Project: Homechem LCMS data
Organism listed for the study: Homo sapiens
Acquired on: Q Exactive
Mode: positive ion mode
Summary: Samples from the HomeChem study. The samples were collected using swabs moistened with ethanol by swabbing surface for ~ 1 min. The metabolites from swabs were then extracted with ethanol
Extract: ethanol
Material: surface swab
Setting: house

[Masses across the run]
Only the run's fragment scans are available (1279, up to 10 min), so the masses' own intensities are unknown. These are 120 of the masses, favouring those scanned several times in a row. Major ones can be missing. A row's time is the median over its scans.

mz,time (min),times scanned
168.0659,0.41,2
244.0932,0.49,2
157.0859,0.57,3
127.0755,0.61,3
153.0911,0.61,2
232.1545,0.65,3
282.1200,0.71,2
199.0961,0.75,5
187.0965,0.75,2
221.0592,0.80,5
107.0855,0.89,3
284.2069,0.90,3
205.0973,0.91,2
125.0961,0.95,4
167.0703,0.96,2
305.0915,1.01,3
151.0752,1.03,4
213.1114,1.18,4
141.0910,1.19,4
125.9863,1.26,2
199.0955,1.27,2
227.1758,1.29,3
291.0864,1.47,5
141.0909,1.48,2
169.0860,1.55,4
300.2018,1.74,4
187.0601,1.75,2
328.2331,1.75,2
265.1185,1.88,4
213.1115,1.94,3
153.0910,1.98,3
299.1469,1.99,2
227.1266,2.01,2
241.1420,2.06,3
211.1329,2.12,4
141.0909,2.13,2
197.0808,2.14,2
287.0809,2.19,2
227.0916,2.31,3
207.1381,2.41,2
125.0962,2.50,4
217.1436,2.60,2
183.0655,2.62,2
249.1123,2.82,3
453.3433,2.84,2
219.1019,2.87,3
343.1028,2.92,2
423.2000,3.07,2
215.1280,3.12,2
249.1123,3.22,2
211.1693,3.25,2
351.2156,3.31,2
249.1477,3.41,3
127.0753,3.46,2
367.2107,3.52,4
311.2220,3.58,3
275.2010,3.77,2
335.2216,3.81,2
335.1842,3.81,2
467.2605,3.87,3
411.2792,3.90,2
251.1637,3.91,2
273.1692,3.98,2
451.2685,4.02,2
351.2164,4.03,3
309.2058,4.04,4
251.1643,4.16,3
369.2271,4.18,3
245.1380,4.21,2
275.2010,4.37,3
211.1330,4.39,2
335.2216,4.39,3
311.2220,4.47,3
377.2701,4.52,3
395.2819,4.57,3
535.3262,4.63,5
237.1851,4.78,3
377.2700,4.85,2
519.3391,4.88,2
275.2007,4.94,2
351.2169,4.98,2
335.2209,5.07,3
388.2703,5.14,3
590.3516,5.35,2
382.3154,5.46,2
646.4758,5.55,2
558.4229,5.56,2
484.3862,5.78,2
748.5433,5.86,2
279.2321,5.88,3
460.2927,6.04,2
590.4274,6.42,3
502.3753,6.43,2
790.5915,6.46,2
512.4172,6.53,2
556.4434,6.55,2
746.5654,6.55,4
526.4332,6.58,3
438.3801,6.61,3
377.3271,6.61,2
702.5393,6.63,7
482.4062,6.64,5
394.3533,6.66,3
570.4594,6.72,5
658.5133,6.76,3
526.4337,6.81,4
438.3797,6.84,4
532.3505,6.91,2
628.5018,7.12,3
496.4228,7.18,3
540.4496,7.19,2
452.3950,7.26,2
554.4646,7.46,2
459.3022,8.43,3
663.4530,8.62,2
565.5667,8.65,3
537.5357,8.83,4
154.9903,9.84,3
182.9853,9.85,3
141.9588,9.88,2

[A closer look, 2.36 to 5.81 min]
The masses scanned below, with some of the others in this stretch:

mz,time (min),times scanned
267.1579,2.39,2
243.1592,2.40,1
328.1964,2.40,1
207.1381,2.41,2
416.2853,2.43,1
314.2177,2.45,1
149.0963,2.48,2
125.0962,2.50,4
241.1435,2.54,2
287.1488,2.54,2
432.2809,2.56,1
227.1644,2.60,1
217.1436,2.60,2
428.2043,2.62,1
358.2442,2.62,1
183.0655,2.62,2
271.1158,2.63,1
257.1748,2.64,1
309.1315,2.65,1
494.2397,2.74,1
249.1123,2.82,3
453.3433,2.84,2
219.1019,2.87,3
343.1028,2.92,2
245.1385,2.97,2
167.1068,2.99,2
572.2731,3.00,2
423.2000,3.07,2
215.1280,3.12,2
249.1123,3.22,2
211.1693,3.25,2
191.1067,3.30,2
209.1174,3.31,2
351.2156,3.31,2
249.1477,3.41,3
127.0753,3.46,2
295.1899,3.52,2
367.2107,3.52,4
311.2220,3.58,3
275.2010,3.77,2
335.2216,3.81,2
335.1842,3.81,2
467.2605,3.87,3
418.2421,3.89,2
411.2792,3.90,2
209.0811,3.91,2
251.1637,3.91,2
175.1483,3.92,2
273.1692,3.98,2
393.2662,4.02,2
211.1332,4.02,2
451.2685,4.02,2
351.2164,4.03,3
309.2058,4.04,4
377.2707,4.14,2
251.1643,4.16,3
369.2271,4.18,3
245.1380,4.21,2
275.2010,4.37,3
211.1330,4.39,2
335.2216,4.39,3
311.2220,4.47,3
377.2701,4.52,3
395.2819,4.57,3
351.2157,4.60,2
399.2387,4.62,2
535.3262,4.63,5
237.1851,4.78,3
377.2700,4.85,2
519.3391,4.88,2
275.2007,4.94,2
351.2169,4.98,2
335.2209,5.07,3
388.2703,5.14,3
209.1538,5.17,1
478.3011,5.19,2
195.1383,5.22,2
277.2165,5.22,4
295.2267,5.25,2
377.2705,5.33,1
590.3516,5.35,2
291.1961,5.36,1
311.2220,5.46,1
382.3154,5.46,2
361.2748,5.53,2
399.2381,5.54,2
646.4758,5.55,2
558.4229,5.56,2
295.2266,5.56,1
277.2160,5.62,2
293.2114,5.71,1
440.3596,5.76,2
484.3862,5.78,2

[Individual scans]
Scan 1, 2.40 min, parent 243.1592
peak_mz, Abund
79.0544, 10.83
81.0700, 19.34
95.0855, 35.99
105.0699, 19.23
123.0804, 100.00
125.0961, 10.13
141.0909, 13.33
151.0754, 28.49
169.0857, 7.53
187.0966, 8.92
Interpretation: Ion C13H23O4+, likely [M+H]+ of C13H22O4; structure open.
Peak formulas, by exact mass:
- 79.0544 C6H7+
- 81.0700 C6H9+
- 95.0855 C7H11+
- 105.0699 C8H9+
- 123.0804 C8H11O+
- 125.0961 C8H13O+
- 141.0909 C8H13O2+
- 169.0857 C9H13O3+ loss of C4H10O
- 187.0966 C9H15O4+ loss of C4H8

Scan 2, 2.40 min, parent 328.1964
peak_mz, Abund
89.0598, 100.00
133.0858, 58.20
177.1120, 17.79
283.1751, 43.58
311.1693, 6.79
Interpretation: Tentatively O=COCCOCCOCCOCCOCCOCCO (C13H26O8, [M+NH4]+).
Peak formulas, by exact mass:
- 89.0598 C4H9O2+
- 133.0858 C6H13O3+
- 177.1120 C8H17O4+
- 283.1751 C12H27O7+ loss of CH3NO
- 311.1693 C13H27O8+ loss of NH3
Possible structures for C13H26O8 [M+NH4]+ (probability):
- O=COCCOCCOCCOCCOCCOCCO: 63%
- not listed: 37%

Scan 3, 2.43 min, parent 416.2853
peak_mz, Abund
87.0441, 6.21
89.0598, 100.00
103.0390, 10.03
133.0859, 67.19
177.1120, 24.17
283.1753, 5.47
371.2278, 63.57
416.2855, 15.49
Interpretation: Ion C18H42NO9+, likely [M+NH4]+ of C18H38O9; structure open. Class: Organooxygen compounds.
Peak formulas, by exact mass:
- 87.0441 C4H7O2+
- 89.0598 C4H9O2+
- 103.0390 C4H7O3+
- 133.0859 C6H13O3+
- 177.1120 C8H17O4+
- 283.1753 C12H27O7+
- 371.2278 C16H35O9+ loss of C2H7N
- 416.2855 C18H42NO9+ precursor
Possible structures for C18H38O9 [M+NH4]+ (probability):
- 3,6,9,12,15,18,21,24-octaoxahexacosan-1-ol, CCOCCOCCOCCOCCOCCOCCOCCOCCO: 41%
- not listed: 59%

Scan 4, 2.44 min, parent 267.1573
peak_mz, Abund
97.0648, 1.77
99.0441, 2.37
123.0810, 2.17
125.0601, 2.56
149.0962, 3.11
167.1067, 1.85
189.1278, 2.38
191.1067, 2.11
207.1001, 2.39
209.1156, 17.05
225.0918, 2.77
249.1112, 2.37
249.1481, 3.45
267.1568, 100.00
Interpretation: Tentative composition C13H24NaO4+. A better scan would help confirm this.
Peak formulas, by exact mass:
- 97.0648 C6H9O+
- 99.0441 C5H7O2+
- 123.0810 C8H11O+
- 125.0601 C7H9O2+
- 149.0962 C10H13O+
- 167.1067 C10H15O2+
- 189.1278 C13H17O+
- 207.1001 C10H16NaO3+ loss of C3H8O
- 209.1156 C10H18NaO3+ loss of C3H6O
- 267.1568 C13H24NaO4+ precursor
Possible structures for C13H24O4 [M+Na]+ (probability):
- 6-(1-hydroxybutyl)-2,2,6-trimethyloxane-3-carboxylic acid, CCCC(O)C1(C)CCC(C(=O)O)C(C)(C)O1: 23%
- CC(C)C(O)C1(C)CCC(C(=O)O)C(C)(C)O1: 8%
- COC(=O)C1CCC(C)(C(C)(C)O)OC1(C)C: 3%
- not listed: 66%

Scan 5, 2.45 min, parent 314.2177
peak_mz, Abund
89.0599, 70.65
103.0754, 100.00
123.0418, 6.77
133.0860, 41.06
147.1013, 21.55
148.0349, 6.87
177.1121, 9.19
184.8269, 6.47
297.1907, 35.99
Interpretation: [M+NH4]+ of C13H28O7, probably hexaethylene glycol monomethyl ether, COCCOCCOCCOCCOCCOCCO. Class: Organooxygen compounds.
Peak formulas, by exact mass:
- 89.0599 C4H9O2+
- 103.0754 C5H11O2+ from *CCOCCOC
- 133.0860 C6H13O3+
- 147.1013 C7H15O3+ from *CCOCCOCCOC
- 297.1907 C13H29O7+ loss of NH3
Possible structures for C13H28O7 [M+NH4]+ (probability):
- hexaethylene glycol monomethyl ether, COCCOCCOCCOCCOCCOCCO: 80%
- not listed: 20%

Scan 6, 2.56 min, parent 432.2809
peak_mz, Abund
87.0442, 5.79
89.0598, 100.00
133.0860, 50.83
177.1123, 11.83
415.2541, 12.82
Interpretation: [M+NH4]+ of C18H38O10, probably Nonaethylene glycol, OCCOCCOCCOCCOCCOCCOCCOCCOCCO. Class: Organooxygen compounds.
Peak formulas, by exact mass:
- 87.0442 C4H7O2+
- 89.0598 C4H9O2+ from *CCOCCO
- 133.0860 C6H13O3+ from *CCOCCOCCO
- 177.1123 C8H17O4+ from *CCOCCOCCOCCO
- 415.2541 C18H39O10+ loss of NH3
Possible structures for C18H38O10 [M+NH4]+ (probability):
- Nonaethylene glycol, OCCOCCOCCOCCOCCOCCOCCOCCOCCO: 88%
- not listed: 12%

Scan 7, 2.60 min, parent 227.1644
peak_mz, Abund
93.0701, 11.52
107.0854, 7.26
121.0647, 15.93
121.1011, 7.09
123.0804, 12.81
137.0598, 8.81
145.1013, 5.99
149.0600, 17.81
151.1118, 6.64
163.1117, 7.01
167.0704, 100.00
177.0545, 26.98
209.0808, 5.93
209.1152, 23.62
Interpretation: Ion formula C13H23O3+; adduct and structure open. A better scan would help confirm this. Some main peaks are unassigned, so the spectrum may be mixed.

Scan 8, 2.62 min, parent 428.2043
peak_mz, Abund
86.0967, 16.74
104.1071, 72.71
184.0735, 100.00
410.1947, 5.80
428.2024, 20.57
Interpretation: Likely the lipid LPC 9:1;O2 (C17H34NO9P, [M+H]+).
Peak formulas, by exact mass:
- 86.0967 C5H12N+
- 104.1071 C5H14NO+
- 184.0735 C5H15NO4P+
- 410.1947 C17H33NO8P+ loss of H2O
- 428.2024 C17H35NO9P+ precursor

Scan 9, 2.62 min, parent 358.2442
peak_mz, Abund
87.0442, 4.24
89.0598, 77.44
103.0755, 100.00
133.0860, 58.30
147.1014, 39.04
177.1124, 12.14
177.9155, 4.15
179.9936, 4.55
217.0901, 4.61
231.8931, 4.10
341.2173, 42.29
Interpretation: [M+NH4]+ of C15H32O8, probably COCCOCCOCCOCCOCCOCCOCCO. Class: Organooxygen compounds.
Peak formulas, by exact mass:
- 87.0442 C4H7O2+
- 89.0598 C4H9O2+
- 103.0755 C5H11O2+ from *CCOCCOC
- 133.0860 C6H13O3+
- 147.1014 C7H15O3+ from *CCOCCOCCOC
- 177.1124 C8H17O4+
- 341.2173 C15H33O8+ loss of NH3
Possible structures for C15H32O8 [M+NH4]+ (probability):
- COCCOCCOCCOCCOCCOCCOCCO: 76%
- not listed: 24%

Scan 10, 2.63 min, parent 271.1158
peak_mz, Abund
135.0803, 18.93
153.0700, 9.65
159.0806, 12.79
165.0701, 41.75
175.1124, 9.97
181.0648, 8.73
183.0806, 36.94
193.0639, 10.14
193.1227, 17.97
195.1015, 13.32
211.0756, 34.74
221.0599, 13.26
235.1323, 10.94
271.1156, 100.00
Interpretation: Tentative composition C11H20NaO6+. This ion alone may not settle the call. Some main peaks are unassigned, so the spectrum may be mixed.

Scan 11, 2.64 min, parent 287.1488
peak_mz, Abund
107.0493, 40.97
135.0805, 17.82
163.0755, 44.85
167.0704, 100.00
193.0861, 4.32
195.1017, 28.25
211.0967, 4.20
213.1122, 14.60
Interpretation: Tentatively COc1cc(CCCO)cc(OC)c1OC(CO)CO (C14H22O6, [M+H]+). Class: Benzene and substituted derivatives.
Peak formulas, by exact mass:
- 107.0493 C7H7O+
- 135.0805 C9H11O+
- 167.0704 C9H11O3+
- 193.0861 C11H13O3+
- 195.1017 C11H15O3+ loss of C3H8O3
- 211.0967 C11H15O4+ loss of C3H8O2
- 213.1122 C11H17O4+ loss of C3H6O2
Possible structures for C14H22O6 [M+H]+ (probability):
- COc1cc(CCCO)cc(OC)c1OC(CO)CO: 67%
- not listed: 33%

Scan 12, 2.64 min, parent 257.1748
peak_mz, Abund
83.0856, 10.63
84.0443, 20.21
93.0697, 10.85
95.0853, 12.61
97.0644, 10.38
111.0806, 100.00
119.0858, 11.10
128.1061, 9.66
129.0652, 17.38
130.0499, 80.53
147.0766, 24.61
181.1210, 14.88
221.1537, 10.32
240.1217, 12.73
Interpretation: Tentative composition C14H25O4+.

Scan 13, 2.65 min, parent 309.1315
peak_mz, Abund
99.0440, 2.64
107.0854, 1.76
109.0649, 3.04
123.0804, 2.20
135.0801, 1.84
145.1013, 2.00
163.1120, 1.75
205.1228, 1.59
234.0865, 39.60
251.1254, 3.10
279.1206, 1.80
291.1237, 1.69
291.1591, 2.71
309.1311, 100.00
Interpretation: Tentatively COc1cc(CCCO)cc(OC)c1OC(CO)CO (C14H22O6, [M+Na]+). Class: Benzene and substituted derivatives.
Peak formulas, by exact mass:
- 99.0440 C5H7O2+
- 107.0854 C8H11+
- 109.0649 C7H9O+
- 123.0804 C8H11O+
- 135.0801 C9H11O+
- 145.1013 C11H13+
- 163.1120 C11H15O+
- 205.1228 C13H17O2+
- 234.0865 C11H15NaO4+•
- 251.1254 C12H20NaO4+ loss of C2H2O2
- 279.1206 C13H20NaO5+ loss of CH2O
- 309.1311 C14H22NaO6+ precursor
Possible structures for C14H22O6 [M+Na]+ (probability):
- COc1cc(CCCO)cc(OC)c1OC(CO)CO: 51%
- not listed: 49%

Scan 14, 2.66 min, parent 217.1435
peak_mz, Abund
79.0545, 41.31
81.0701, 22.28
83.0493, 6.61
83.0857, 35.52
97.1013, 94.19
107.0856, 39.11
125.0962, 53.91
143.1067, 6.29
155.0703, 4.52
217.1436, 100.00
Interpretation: A weak lead: MG 8:0;O, C11H22O5, [M+H-H2O]+.
Peak formulas, by exact mass:
- 79.0545 C6H7+
- 81.0701 C6H9+
- 83.0493 C5H7O+
- 83.0857 C6H11+
- 97.1013 C7H13+
- 107.0856 C8H11+
- 125.0962 C8H13O+ loss of C3H8O3
- 143.1067 C8H15O2+ loss of C3H6O2
- 155.0703 C8H11O3+
- 217.1436 C11H21O4+ precursor

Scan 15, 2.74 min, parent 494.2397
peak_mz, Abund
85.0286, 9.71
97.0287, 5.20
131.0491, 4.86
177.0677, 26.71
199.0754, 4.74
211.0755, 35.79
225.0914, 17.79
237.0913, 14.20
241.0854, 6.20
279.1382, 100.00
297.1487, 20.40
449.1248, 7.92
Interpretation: Ion C25H36NO9+, likely [M+NH4]+ of C25H32O9; structure open. Some main peaks are unassigned, so the spectrum may be mixed.

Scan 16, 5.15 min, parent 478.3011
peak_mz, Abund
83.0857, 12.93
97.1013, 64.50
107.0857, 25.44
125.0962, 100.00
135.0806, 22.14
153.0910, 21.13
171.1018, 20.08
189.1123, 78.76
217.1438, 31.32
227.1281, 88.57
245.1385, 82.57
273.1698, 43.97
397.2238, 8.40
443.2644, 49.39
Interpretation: Ion C23H44NO9+, likely [M+NH4]+ of C23H40O9; structure open. Class: Glycerolipids.
Peak formulas, by exact mass:
- 83.0857 C6H11+
- 97.1013 C7H13+
- 107.0857 C8H11+
- 125.0962 C8H13O+
- 135.0806 C9H11O+
- 153.0910 C9H13O2+
- 171.1018 C9H15O3+
- 189.1123 C9H17O4+
- 217.1438 C11H21O4+
- 227.1281 C12H19O4+
- 245.1385 C12H21O5+
- 273.1698 C14H25O5+
- 397.2238 C21H33O7+
- 443.2644 C23H39O8+ loss of H2O + NH3
Possible structures for C23H40O9 [M+NH4]+ (probability):
- CCOC(=O)CCCCCCCC(=O)OCC(O)COC(=O)CCCCCCCC(=O)O (in silico): 8%
- CCOC(=O)CCCCCCCC(=O)OCC(CO)OC(=O)CCCCCCCC(=O)O (in silico): 6%
- CCOC(=O)CCCCCCCC(=O)OC(CO)COC(=O)CCCCCCCC(=O)O (in silico): 3%
- not listed: 83%

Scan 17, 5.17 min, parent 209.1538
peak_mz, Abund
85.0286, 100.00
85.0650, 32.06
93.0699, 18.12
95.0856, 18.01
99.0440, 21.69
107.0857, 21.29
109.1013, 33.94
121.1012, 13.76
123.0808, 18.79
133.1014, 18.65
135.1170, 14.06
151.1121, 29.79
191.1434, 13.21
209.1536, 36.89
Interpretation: Ion formula C13H21O2+; adduct and structure open.
Peak formulas, by exact mass:
- 85.0286 C4H5O2+
- 85.0650 C5H9O+
- 93.0699 C7H9+
- 95.0856 C7H11+
- 99.0440 C5H7O2+
- 107.0857 C8H11+
- 109.1013 C8H13+
- 121.1012 C9H13+ loss of C4H8O2
- 123.0808 C8H11O+ loss of C5H10O
- 133.1014 C10H13+ loss of C3H8O2
- 135.1170 C10H15+ loss of C3H6O2
- 151.1121 C10H15O+ loss of C3H6O
- 191.1434 C13H19O+ loss of H2O
- 209.1536 C13H21O2+ precursor

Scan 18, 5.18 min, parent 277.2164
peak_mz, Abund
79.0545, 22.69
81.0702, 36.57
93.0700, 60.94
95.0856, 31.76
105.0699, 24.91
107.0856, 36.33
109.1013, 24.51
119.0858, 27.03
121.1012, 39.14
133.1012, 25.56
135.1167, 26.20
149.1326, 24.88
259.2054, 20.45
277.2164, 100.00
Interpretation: Ion formula C18H29O2+; adduct and structure open.
Peak formulas, by exact mass:
- 79.0545 C6H7+
- 81.0702 C6H9+
- 93.0700 C7H9+
- 95.0856 C7H11+
- 105.0699 C8H9+
- 107.0856 C8H11+
- 109.1013 C8H13+
- 119.0858 C9H11+
- 121.1012 C9H13+
- 133.1012 C10H13+
- 135.1167 C10H15+
- 149.1326 C11H17+
- 259.2054 C18H27O+ loss of H2O
- 277.2164 C18H29O2+ precursor

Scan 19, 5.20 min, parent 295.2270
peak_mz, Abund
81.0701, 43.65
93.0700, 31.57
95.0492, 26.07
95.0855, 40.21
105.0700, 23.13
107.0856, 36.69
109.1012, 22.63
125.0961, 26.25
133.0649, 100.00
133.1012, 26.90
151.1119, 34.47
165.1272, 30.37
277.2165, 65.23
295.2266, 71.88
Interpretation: Ion C18H31O3+, likely [M+H]+ of C18H30O3; structure open.
Peak formulas, by exact mass:
- 81.0701 C6H9+
- 93.0700 C7H9+
- 95.0492 C6H7O+
- 95.0855 C7H11+
- 105.0700 C8H9+
- 107.0856 C8H11+
- 109.1012 C8H13+
- 125.0961 C8H13O+
- 133.0649 C9H9O+
- 133.1012 C10H13+
- 151.1119 C10H15O+
- 165.1272 C11H17O+
- 277.2165 C18H29O2+ loss of H2O
- 295.2266 C18H31O3+ precursor

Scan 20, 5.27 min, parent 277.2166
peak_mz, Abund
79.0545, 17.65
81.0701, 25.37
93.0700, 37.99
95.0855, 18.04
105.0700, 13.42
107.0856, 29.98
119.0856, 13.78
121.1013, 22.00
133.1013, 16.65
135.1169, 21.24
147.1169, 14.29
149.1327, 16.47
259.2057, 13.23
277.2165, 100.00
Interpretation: Ion formula C18H29O2+; adduct and structure open.
Peak formulas, by exact mass:
- 79.0545 C6H7+
- 81.0701 C6H9+
- 93.0700 C7H9+
- 95.0855 C7H11+
- 105.0700 C8H9+
- 107.0856 C8H11+
- 119.0856 C9H11+
- 121.1013 C9H13+
- 133.1013 C10H13+
- 135.1169 C10H15+
- 147.1169 C11H15+
- 149.1327 C11H17+
- 259.2057 C18H27O+ loss of H2O
- 277.2165 C18H29O2+ precursor

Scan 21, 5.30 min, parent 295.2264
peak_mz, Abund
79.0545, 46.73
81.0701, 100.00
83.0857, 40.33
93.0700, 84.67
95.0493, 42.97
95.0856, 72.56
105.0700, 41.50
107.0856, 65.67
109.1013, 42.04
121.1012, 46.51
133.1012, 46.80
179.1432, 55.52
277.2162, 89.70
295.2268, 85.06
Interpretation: Ion formula C18H31O3+; adduct and structure open.
Peak formulas, by exact mass:
- 79.0545 C6H7+
- 81.0701 C6H9+
- 83.0857 C6H11+
- 93.0700 C7H9+
- 95.0493 C6H7O+
- 95.0856 C7H11+
- 105.0700 C8H9+
- 107.0856 C8H11+
- 109.1013 C8H13+
- 121.1012 C9H13+
- 133.1012 C10H13+
- 179.1432 C12H19O+
- 277.2162 C18H29O2+ loss of H2O
- 295.2268 C18H31O3+ precursor

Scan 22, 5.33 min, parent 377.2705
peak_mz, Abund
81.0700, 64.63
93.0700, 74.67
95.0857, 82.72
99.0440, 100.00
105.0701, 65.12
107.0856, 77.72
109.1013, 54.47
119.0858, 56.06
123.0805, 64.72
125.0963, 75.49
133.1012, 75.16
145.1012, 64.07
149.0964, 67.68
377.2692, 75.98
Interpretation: Tentative composition C23H37O4+.
Peak formulas, by exact mass:
- 81.0700 C6H9+
- 93.0700 C7H9+
- 95.0857 C7H11+
- 99.0440 C5H7O2+
- 105.0701 C8H9+
- 107.0856 C8H11+
- 109.1013 C8H13+
- 119.0858 C9H11+
- 123.0805 C8H11O+
- 125.0963 C8H13O+
- 133.1012 C10H13+
- 145.1012 C11H13+
- 149.0964 C10H13O+
- 377.2692 C23H37O4+ precursor

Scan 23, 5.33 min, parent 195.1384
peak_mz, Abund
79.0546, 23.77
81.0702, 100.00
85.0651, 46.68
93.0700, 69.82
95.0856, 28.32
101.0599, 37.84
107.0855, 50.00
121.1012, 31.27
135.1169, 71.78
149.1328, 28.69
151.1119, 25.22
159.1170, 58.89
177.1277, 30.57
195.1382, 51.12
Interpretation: Ion formula C12H19O2+; adduct and structure open.
Peak formulas, by exact mass:
- 79.0546 C6H7+
- 81.0702 C6H9+
- 85.0651 C5H9O+
- 93.0700 C7H9+
- 95.0856 C7H11+
- 101.0599 C5H9O2+ loss of C7H10
- 107.0855 C8H11+ loss of C4H8O2
- 121.1012 C9H13+ loss of C3H6O2
- 135.1169 C10H15+ loss of C2H4O2
- 149.1328 C11H17+ loss of CH2O2
- 151.1119 C10H15O+ loss of C2H4O
- 159.1170 C12H15+ loss of 2 H2O
- 177.1277 C12H17O+ loss of H2O
- 195.1382 C12H19O2+ precursor

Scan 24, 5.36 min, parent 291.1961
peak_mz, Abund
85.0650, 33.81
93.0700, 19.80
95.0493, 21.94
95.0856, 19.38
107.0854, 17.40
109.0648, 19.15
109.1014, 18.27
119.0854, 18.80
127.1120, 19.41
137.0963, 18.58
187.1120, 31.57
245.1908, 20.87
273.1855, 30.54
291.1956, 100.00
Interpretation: Ion formula C18H27O3+; adduct and structure open.
Peak formulas, by exact mass:
- 85.0650 C5H9O+
- 93.0700 C7H9+
- 95.0493 C6H7O+
- 95.0856 C7H11+
- 107.0854 C8H11+
- 109.0648 C7H9O+
- 109.1014 C8H13+
- 119.0854 C9H11+
- 127.1120 C8H15O+
- 137.0963 C9H13O+
- 187.1120 C13H15O+
- 245.1908 C17H25O+ loss of CH2O2
- 273.1855 C18H25O2+ loss of H2O
- 291.1956 C18H27O3+ precursor

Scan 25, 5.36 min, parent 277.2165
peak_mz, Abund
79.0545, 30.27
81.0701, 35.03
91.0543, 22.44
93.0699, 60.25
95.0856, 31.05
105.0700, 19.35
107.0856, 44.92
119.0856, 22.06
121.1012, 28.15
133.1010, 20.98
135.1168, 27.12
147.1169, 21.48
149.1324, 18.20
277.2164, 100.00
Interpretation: Ion formula C18H29O2+; adduct and structure open.
Peak formulas, by exact mass:
- 79.0545 C6H7+
- 81.0701 C6H9+
- 91.0543 C7H7+
- 93.0699 C7H9+
- 95.0856 C7H11+
- 105.0700 C8H9+
- 107.0856 C8H11+
- 119.0856 C9H11+
- 121.1012 C9H13+
- 133.1010 C10H13+
- 135.1168 C10H15+
- 147.1169 C11H15+
- 149.1324 C11H17+
- 277.2164 C18H29O2+ precursor

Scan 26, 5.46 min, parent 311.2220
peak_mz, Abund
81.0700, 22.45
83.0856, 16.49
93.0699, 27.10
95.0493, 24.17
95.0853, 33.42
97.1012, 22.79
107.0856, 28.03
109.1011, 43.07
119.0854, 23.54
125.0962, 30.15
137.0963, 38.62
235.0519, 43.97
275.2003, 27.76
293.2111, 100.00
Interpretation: Ion formula C18H31O4+; adduct and structure open.
Peak formulas, by exact mass:
- 81.0700 C6H9+
- 83.0856 C6H11+
- 93.0699 C7H9+
- 95.0493 C6H7O+
- 95.0853 C7H11+
- 97.1012 C7H13+
- 107.0856 C8H11+
- 109.1011 C8H13+
- 119.0854 C9H11+
- 125.0962 C8H13O+
- 137.0963 C9H13O+
- 275.2003 C18H27O2+ loss of 2 H2O
- 293.2111 C18H29O3+ loss of H2O

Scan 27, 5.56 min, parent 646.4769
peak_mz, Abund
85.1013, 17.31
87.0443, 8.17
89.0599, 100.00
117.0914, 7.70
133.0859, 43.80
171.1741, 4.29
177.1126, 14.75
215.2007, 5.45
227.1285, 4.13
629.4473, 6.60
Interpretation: Level 3: related to the [M+NH4]+ ion of Polidocanol, CCCCCCCCCCCCOCCOCCOCCOCCOCCOCCOCCOCCOCCO, with +CH2O2 (+46.0055 Da). Ion C31H68NO12+, neutral C31H64O12. The scaffold is a hypothesis.
Peak formulas, by exact mass:
- 85.1013 C6H13+
- 87.0443 C4H7O2+
- 89.0599 C4H9O2+
- 117.0914 C6H13O2+
- 133.0859 C6H13O3+
- 177.1126 C8H17O4+
- 215.2007 C13H27O2+
- 629.4473 C31H65O12+ loss of NH3

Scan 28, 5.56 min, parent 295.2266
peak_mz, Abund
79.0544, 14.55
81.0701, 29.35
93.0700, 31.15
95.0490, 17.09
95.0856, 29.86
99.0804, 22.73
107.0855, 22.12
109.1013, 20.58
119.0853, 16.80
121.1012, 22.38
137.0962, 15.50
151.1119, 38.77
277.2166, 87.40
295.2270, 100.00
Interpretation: Ion C18H31O3+, likely [M+H]+ of C18H30O3; structure open.
Peak formulas, by exact mass:
- 79.0544 C6H7+
- 81.0701 C6H9+
- 93.0700 C7H9+
- 95.0490 C6H7O+
- 95.0856 C7H11+
- 99.0804 C6H11O+
- 107.0855 C8H11+
- 109.1013 C8H13+
- 119.0853 C9H11+
- 121.1012 C9H13+
- 137.0962 C9H13O+
- 151.1119 C10H15O+
- 277.2166 C18H29O2+ loss of H2O
- 295.2270 C18H31O3+ precursor

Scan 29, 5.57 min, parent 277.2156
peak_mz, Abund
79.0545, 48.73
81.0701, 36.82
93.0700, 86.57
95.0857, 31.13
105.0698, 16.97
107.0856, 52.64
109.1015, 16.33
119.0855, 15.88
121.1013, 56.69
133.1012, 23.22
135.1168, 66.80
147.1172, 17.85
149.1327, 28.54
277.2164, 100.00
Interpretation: Ion formula C18H29O2+; adduct and structure open. Possibly formed in the source.
Peak formulas, by exact mass:
- 79.0545 C6H7+
- 81.0701 C6H9+
- 93.0700 C7H9+
- 95.0857 C7H11+
- 105.0698 C8H9+
- 107.0856 C8H11+
- 109.1015 C8H13+
- 119.0855 C9H11+
- 121.1013 C9H13+
- 133.1012 C10H13+
- 135.1168 C10H15+
- 147.1172 C11H15+
- 149.1327 C11H17+
- 277.2164 C18H29O2+ precursor

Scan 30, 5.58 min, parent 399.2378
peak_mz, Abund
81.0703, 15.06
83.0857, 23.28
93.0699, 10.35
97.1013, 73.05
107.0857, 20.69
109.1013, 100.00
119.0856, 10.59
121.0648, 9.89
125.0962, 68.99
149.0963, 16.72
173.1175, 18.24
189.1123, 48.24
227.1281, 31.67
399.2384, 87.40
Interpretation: Ion formula C21H35O7+; adduct and structure open. Possibly formed in the source.
Peak formulas, by exact mass:
- 81.0703 C6H9+
- 83.0857 C6H11+
- 93.0699 C7H9+
- 97.1013 C7H13+
- 107.0857 C8H11+
- 109.1013 C8H13+
- 119.0856 C9H11+
- 121.0648 C8H9O+
- 125.0962 C8H13O+
- 149.0963 C10H13O+
- 173.1175 C9H17O3+
- 189.1123 C9H17O4+
- 227.1281 C12H19O4+
- 399.2384 C21H35O7+ precursor

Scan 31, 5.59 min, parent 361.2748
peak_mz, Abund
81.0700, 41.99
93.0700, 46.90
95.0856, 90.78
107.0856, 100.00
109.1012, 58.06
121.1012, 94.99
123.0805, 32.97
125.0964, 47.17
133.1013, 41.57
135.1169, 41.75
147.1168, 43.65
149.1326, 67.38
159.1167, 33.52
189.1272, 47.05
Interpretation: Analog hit: Lithocholic acid | CC(CCC(=O)O)C1CCC2C3CCC4CC(O)CCC4(C)C3CCC12C | [M+H-H2O]+ | delta +1.9793 | +O -CH2. That gives C23H37O3+. The link is tentative.
Peak formulas, by exact mass:
- 81.0700 C6H9+
- 93.0700 C7H9+
- 95.0856 C7H11+
- 107.0856 C8H11+
- 109.1012 C8H13+
- 121.1012 C9H13+
- 123.0805 C8H11O+
- 125.0964 C8H13O+
- 133.1013 C10H13+
- 135.1169 C10H15+
- 147.1168 C11H15+
- 149.1326 C11H17+
- 159.1167 C12H15+
- 189.1272 C13H17O+

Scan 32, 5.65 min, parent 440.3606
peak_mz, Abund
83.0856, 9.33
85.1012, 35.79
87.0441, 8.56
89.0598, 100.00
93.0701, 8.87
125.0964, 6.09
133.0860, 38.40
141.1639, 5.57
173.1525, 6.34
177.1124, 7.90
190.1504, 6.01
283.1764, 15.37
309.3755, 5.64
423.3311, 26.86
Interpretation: Ion C22H50NO7+, likely [M+NH4]+ of C22H46O7; structure open. Class: Organooxygen compounds.
Peak formulas, by exact mass:
- 83.0856 C6H11+
- 85.1012 C6H13+
- 87.0441 C4H7O2+
- 89.0598 C4H9O2+
- 93.0701 C7H9+
- 125.0964 C8H13O+
- 133.0860 C6H13O3+
- 141.1639 C10H21+
- 177.1124 C8H17O4+
- 283.1764 C12H27O7+
- 423.3311 C22H47O7+ loss of NH3
Possible structures for C22H46O7 [M+NH4]+ (probability):
- CCCCCCCCCCOCCOCCOCCOCCOCCOCCO: 44%
- CC(C)CCCCCCCOCCOCCOCCOCCOCCOCCO: 5%
- not listed: 51%

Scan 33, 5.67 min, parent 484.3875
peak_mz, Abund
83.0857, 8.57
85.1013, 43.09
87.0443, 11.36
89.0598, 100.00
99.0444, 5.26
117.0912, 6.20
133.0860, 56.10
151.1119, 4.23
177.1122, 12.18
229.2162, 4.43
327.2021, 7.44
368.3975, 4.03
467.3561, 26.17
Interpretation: Ion C24H54NO8+, likely [M+NH4]+ of C24H50O8; structure open. Class: Organooxygen compounds.
Peak formulas, by exact mass:
- 83.0857 C6H11+
- 85.1013 C6H13+
- 87.0443 C4H7O2+
- 89.0598 C4H9O2+
- 99.0444 C5H7O2+
- 117.0912 C6H13O2+
- 133.0860 C6H13O3+
- 151.1119 C10H15O+
- 177.1122 C8H17O4+
- 229.2162 C14H29O2+
- 327.2021 C14H31O8+
Possible structures for C24H50O8 [M+NH4]+ (probability):
- CCCCCCCCCCOCCOCCOCCOCCOCCOCCOCCO: 50%
- not listed: 50%

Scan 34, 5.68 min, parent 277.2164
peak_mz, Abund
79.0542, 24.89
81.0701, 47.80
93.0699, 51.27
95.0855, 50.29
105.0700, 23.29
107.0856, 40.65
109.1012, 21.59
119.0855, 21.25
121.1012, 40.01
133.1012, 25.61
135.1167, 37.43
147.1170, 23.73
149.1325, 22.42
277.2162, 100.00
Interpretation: Ion formula C18H29O2+; adduct and structure open.
Peak formulas, by exact mass:
- 79.0542 C6H7+
- 81.0701 C6H9+
- 93.0699 C7H9+
- 95.0855 C7H11+
- 105.0700 C8H9+
- 107.0856 C8H11+
- 109.1012 C8H13+
- 119.0855 C9H11+
- 121.1012 C9H13+
- 133.1012 C10H13+
- 135.1167 C10H15+
- 147.1170 C11H15+
- 149.1325 C11H17+
- 277.2162 C18H29O2+ precursor

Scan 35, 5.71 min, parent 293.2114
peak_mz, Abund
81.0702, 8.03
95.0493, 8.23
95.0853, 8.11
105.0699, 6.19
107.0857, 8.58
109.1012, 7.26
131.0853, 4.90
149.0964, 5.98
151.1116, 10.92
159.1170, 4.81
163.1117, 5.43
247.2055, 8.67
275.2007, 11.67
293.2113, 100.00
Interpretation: Ion formula C18H29O3+; adduct and structure open. Class: Fatty Acyls.
Peak formulas, by exact mass:
- 81.0702 C6H9+
- 95.0493 C6H7O+
- 95.0853 C7H11+
- 105.0699 C8H9+
- 107.0857 C8H11+
- 109.1012 C8H13+
- 131.0853 C10H11+
- 149.0964 C10H13O+
- 151.1116 C10H15O+
- 159.1170 C12H15+
- 163.1117 C11H15O+
- 247.2055 C17H27O+ loss of CH2O2
- 275.2007 C18H27O2+ loss of H2O
- 293.2113 C18H29O3+ precursor

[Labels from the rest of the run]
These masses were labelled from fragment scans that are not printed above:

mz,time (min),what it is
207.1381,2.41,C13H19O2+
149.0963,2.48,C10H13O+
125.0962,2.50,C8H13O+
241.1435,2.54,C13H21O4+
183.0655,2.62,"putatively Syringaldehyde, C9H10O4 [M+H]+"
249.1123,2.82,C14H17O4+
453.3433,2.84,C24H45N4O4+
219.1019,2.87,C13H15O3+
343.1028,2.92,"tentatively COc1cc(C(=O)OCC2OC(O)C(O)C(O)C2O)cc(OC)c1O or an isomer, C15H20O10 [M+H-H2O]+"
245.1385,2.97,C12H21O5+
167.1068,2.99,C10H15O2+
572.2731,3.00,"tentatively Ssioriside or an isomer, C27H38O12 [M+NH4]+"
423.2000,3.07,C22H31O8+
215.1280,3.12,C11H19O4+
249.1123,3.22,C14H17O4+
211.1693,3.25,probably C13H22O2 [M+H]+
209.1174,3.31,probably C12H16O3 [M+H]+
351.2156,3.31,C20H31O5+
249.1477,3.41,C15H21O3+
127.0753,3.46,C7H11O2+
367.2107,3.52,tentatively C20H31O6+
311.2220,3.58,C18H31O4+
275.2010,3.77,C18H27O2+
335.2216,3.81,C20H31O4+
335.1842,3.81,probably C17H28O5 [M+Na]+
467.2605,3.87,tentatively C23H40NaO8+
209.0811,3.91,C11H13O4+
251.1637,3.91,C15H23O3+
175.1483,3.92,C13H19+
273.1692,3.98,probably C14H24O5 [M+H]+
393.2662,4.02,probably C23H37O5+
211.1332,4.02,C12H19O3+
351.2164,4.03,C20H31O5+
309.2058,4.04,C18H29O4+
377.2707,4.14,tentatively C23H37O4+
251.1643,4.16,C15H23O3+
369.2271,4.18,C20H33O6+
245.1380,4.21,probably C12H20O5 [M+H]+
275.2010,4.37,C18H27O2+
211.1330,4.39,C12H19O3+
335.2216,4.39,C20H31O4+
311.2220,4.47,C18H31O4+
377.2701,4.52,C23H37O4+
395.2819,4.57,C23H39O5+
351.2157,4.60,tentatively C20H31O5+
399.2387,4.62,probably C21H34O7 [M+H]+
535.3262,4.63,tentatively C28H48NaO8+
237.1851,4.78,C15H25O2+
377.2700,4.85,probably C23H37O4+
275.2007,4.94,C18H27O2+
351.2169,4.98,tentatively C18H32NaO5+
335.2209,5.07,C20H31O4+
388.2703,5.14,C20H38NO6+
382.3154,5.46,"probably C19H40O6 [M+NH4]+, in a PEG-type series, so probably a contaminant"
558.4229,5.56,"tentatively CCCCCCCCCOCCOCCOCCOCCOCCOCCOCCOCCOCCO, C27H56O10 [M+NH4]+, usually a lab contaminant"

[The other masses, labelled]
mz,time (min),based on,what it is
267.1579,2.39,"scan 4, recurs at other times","tentatively C13H24NaO4+ (perhaps background, or a peak's tail)"
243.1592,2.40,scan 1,probably C13H22O4 [M+H]+
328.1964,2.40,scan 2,"tentatively O=COCCOCCOCCOCCOCCOCCO, C13H26O8 [M+NH4]+, usually a lab contaminant"
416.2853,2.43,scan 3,probably C18H38O9 [M+NH4]+
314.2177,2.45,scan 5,"likely hexaethylene glycol monomethyl ether, C13H28O7 [M+NH4]+, usually a lab contaminant"
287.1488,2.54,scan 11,"tentatively COc1cc(CCCO)cc(OC)c1OC(CO)CO, C14H22O6 [M+H]+"
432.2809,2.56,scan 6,"likely Nonaethylene glycol, C18H38O10 [M+NH4]+, usually a lab contaminant"
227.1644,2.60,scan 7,probably C13H23O3+ (the spectrum may be mixed)
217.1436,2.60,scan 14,"tentatively MG 8:0;O, C11H22O5 [M+H-H2O]+"
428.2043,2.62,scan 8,"likely LPC 9:1;O2, C17H34NO9P [M+H]+"
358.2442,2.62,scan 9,"likely COCCOCCOCCOCCOCCOCCOCCO, C15H32O8 [M+NH4]+, usually a lab contaminant"
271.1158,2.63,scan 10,tentatively C11H20NaO6+ (the spectrum may be mixed)
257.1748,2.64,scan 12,tentatively C14H25O4+
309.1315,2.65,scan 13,"tentatively COc1cc(CCCO)cc(OC)c1OC(CO)CO, C14H22O6 [M+Na]+"
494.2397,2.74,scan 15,probably C25H32O9 [M+NH4]+ (the spectrum may be mixed)
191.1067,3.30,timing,probably [M+H-H2O]+ of the molecule that gives 209.1174 (C12H16O3)
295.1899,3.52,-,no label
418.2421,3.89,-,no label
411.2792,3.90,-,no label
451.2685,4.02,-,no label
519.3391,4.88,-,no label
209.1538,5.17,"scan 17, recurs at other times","C13H21O2+ (perhaps background, or a peak's tail)"
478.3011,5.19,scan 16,probably C23H40O9 [M+NH4]+
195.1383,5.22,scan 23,C12H19O2+
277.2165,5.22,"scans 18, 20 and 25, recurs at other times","C18H29O2+ (perhaps background, or a peak's tail)"
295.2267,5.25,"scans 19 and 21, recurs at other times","probably C18H30O3 [M+H]+ (perhaps background, or a peak's tail)"
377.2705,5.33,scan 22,tentatively C23H37O4+
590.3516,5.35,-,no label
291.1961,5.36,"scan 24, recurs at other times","C18H27O3+ (perhaps background, or a peak's tail)"
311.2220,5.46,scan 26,C18H31O4+
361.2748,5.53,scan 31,C23H37O3+
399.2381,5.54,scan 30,C21H35O7+
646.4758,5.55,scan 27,"probably C31H64O12 [M+NH4]+, in a PEG-type series, so probably a contaminant"
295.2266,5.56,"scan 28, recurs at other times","probably C18H30O3 [M+H]+ (perhaps background, or a peak's tail)"
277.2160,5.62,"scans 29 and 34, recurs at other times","C18H29O2+ (perhaps background, or a peak's tail)"
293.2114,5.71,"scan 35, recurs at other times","C18H29O3+ (perhaps background, or a peak's tail)"
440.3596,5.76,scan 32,"probably C22H46O7 [M+NH4]+, in a PEG-type series, so probably a contaminant"
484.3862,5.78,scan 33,"probably C24H50O8 [M+NH4]+, in a PEG-type series, so probably a contaminant"

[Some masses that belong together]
- At 3.31 min, 2 masses probably come from one molecule, C12H16O3: 209.1174 [M+H]+ and 191.1067 [M+H-H2O]+.